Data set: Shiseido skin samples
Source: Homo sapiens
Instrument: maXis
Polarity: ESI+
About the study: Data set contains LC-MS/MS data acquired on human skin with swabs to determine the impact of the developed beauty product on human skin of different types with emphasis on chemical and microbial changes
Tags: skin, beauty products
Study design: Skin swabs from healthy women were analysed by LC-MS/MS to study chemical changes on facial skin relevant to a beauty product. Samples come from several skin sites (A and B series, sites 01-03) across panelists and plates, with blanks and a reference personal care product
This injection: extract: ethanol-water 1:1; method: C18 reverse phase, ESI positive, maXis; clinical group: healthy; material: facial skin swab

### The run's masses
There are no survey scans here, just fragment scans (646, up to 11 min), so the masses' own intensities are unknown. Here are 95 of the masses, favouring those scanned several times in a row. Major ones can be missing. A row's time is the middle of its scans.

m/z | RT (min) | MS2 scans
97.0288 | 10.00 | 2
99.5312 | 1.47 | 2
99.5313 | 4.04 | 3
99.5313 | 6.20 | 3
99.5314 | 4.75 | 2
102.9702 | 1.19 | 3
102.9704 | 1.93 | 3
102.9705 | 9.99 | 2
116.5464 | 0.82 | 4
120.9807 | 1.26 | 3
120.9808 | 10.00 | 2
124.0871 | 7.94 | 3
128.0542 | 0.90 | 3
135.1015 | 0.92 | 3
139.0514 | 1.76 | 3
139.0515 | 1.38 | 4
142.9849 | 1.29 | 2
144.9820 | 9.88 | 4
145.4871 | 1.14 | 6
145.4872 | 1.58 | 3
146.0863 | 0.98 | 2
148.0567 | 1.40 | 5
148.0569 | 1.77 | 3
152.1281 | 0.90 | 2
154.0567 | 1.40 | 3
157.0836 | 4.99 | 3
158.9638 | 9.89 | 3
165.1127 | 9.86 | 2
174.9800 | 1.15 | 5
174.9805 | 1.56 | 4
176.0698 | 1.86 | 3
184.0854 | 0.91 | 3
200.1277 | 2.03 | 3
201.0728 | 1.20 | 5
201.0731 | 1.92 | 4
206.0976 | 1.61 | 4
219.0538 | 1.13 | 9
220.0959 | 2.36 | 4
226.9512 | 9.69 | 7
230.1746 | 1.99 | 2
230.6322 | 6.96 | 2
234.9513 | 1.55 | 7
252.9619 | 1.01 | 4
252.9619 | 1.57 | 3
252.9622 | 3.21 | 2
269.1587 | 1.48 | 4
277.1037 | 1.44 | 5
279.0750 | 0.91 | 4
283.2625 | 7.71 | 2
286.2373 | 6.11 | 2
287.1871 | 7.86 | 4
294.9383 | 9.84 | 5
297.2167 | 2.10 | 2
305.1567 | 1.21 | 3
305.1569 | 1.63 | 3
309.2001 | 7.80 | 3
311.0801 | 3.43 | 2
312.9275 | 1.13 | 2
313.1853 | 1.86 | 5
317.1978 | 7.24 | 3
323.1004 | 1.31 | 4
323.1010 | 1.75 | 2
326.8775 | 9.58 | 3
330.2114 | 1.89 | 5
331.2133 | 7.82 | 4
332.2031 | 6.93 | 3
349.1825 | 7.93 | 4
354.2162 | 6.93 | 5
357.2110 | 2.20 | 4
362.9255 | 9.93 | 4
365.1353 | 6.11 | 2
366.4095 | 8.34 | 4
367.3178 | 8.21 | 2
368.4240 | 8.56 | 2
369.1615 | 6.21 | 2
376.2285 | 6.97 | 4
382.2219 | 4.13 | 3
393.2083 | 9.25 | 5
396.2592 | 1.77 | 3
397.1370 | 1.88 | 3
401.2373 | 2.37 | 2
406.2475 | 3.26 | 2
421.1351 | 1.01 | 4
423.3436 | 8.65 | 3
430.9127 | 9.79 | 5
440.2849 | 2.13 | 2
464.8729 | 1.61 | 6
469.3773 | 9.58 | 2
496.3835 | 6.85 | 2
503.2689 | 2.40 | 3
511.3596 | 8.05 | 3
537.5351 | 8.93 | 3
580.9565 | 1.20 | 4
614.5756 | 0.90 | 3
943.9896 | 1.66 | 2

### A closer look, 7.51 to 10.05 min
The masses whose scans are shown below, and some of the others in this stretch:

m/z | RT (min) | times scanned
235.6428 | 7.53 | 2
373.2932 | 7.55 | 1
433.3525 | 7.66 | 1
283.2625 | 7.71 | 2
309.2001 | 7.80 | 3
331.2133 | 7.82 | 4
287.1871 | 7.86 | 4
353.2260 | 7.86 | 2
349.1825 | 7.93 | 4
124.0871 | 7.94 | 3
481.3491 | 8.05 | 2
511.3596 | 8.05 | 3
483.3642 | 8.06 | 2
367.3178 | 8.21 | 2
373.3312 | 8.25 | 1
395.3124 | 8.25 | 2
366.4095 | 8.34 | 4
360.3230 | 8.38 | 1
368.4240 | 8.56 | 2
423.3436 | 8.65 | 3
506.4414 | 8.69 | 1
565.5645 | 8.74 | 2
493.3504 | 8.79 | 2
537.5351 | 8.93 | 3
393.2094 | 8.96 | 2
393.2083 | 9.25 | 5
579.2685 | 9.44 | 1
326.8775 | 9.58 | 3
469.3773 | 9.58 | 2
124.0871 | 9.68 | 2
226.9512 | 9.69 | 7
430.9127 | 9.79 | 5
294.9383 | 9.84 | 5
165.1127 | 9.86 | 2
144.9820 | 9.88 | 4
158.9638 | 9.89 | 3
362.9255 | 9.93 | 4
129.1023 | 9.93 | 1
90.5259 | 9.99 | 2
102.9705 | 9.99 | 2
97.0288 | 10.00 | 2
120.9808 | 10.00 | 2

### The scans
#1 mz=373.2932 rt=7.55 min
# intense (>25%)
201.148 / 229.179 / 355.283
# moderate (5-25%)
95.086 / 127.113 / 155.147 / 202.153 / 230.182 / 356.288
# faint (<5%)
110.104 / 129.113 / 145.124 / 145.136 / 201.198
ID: Tentative composition C21H41O5+.
Peak formulas, by exact mass: 95.086 C7H11+ | 127.113 C8H15O+ | 145.124 C8H17O2+ | 201.148 C11H21O3+ | 229.179 C13H25O3+ | 355.283 C21H39O4+ (loss of H2O)

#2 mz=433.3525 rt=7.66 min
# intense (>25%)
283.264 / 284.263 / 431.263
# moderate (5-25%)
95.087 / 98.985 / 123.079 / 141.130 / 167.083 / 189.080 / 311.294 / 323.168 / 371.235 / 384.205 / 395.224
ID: Tentative composition C24H49O6+. Some main peaks are unassigned, so the spectrum may be mixed.

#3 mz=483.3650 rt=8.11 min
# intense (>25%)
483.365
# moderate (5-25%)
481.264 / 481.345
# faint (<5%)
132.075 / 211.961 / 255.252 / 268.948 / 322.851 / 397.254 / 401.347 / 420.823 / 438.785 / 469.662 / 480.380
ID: Tentative composition C26H52NaO6+. This ion alone may not settle the call.

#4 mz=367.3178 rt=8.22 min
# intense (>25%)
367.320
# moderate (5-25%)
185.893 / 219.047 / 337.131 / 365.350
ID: Tentative composition C21H44NaO3+. This ion alone may not settle the call.

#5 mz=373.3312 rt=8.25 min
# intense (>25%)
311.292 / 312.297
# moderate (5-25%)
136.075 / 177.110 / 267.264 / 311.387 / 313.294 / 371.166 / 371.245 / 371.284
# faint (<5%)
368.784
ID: [M+H]+ of C22H44O4; a weak lead is 2-(2-hydroxyethoxy)ethyl octadecanoate, CCCCCCCCCCCCCCCCCC(=O)OCCOCCO or something close to it. A better scan would help confirm this. Confidence 0.54.
Peak formulas, by exact mass: 311.292 C20H39O2+ (loss of C2H6O2)

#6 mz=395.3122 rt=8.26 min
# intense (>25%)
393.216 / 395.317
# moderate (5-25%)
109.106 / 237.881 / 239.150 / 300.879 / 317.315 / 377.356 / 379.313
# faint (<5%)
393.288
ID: Elutes with scan 5, and the two masses fit one molecule, C22H44O4, as [M+H]+ there and [M+Na]+ here. Going by this scan only: Tentative composition C24H43O4+. A better scan would help confirm this.

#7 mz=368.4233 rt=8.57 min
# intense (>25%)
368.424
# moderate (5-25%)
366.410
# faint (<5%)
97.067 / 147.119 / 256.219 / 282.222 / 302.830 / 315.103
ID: Tentative composition C25H54N+.

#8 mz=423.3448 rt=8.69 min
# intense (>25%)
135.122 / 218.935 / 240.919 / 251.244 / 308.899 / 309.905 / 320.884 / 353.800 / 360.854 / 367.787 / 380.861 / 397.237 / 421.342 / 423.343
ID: Tentative composition C24H48NaO4+. This ion alone may not settle the call. Some main peaks are unassigned, so the spectrum may be mixed.

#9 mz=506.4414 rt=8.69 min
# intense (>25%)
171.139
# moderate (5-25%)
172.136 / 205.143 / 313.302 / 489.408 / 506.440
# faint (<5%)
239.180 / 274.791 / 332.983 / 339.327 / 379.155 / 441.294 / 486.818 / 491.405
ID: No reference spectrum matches. Ranked ion formulas (unconfirmed): C28H60NO6+ 0.16.

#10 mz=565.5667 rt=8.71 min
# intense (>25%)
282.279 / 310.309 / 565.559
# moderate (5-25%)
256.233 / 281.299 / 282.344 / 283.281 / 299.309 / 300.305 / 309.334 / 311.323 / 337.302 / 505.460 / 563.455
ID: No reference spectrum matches. Ranked ion formulas (unconfirmed): C36H73N2O2+ 0.33.

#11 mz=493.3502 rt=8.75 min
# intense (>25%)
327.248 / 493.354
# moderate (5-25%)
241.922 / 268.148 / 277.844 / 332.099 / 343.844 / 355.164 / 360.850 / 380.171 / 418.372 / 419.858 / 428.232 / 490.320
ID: Tentative composition C27H50NaO6+.

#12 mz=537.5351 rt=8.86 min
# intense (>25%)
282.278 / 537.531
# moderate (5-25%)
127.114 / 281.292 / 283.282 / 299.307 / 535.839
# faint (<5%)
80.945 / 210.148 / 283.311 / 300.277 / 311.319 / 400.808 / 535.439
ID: [M+H]+ of C34H68N2O2; a weak lead is N-[2-(hexadecanoylamino)ethyl]hexadecanamide, CCCCCCCCCCCCCCCC(=O)NCCNC(=O)CCCCCCCCCCCCCCC or something close to it. Confidence 0.59. Likely class: Fatty Acyls. A better scan would help confirm this.
Peak formulas, by exact mass: 281.292 C18H37N2+ | 282.278 C18H36NO+ | 299.307 C18H39N2O+ | 537.531 C34H69N2O2+ (precursor)

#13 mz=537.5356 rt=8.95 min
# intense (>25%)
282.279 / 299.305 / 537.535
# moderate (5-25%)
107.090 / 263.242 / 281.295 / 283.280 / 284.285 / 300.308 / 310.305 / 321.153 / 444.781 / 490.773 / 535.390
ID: [M+H]+ of C34H68N2O2; a weak lead is N-[2-(hexadecanoylamino)ethyl]hexadecanamide, CCCCCCCCCCCCCCCC(=O)NCCNC(=O)CCCCCCCCCCCCCCC or something close to it. Confidence 0.53. Likely class: Fatty Acyls. A better scan would help confirm this.
Peak formulas, by exact mass: 281.295 C18H37N2+ | 282.279 C18H36NO+ | 299.305 C18H39N2O+ | 537.535 C34H69N2O2+ (precursor)

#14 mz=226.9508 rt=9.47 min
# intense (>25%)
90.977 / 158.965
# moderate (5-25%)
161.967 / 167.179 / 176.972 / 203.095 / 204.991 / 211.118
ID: Likely salt cluster ion. A better scan would help confirm this. Confidence 0.95.

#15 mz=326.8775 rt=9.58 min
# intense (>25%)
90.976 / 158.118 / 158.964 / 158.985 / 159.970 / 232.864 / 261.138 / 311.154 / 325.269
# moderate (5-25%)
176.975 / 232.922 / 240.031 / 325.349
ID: Likely inorganic or metal-containing ion. A better scan would help confirm this. Confidence 0.72.

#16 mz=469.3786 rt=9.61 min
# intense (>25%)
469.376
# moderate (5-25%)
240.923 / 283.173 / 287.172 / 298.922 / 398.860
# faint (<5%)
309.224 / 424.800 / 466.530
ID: Tentative composition C26H55NaO3P+.

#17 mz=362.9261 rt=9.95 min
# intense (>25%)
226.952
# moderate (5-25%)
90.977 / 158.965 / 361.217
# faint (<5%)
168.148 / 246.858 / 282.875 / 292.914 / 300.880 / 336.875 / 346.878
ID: Likely salt cluster ion. Confidence 0.80.

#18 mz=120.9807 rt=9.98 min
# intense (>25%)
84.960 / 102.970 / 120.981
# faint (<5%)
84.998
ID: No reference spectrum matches. No confident formula. Precursor loses H2O to 102.970, 2 H2O to 84.960.

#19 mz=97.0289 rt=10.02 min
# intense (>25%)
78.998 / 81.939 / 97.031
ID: Tentative composition C5H5O2+. A better scan would help confirm this.

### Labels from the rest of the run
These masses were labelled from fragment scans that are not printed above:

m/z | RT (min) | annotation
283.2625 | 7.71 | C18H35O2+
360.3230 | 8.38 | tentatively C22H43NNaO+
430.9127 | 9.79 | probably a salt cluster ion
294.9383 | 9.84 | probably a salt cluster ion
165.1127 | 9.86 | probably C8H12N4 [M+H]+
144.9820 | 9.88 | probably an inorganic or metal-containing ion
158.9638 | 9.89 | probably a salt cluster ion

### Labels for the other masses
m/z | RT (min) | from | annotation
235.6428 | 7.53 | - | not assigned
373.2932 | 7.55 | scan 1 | tentatively C21H41O5+
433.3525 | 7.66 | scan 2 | tentatively C24H49O6+ (the spectrum may be mixed)
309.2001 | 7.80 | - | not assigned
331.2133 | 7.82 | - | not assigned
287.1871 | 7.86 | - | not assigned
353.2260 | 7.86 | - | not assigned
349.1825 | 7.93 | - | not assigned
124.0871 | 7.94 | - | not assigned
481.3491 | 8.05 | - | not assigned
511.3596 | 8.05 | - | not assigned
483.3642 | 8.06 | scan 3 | tentatively C26H52NaO6+
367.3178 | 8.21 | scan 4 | tentatively C21H44NaO3+
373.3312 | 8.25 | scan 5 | tentatively 2-(2-hydroxyethoxy)ethyl octadecanoate or an isomer, C22H44O4 [M+H]+, usually a lab contaminant
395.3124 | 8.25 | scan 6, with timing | tentatively C24H43O4+, though it may just be [M+Na]+ of the molecule that gives 373.3312 (tentatively 2-(2-hydroxyethoxy)ethyl octadecanoate or an isomer), usually a lab contaminant
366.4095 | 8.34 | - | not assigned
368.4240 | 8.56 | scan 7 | tentatively C25H54N+
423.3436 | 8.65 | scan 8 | tentatively C24H48NaO4+ (the spectrum may be mixed)
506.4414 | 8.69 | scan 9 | not assigned
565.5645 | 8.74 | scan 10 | not assigned
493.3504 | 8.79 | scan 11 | tentatively C27H50NaO6+
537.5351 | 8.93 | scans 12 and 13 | tentatively N-[2-(hexadecanoylamino)ethyl]hexadecanamide or an isomer, C34H68N2O2 [M+H]+, usually a lab contaminant
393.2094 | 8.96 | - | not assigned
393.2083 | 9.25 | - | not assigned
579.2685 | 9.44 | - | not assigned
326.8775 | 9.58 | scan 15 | probably an inorganic or metal-containing ion
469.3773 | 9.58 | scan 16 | tentatively C26H55NaO3P+
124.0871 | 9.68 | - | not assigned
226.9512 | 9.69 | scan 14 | probably a salt cluster ion
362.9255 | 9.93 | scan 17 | probably a salt cluster ion
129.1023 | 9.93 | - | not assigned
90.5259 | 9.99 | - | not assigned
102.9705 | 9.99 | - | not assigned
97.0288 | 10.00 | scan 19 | tentatively C5H5O2+
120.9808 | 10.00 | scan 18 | not assigned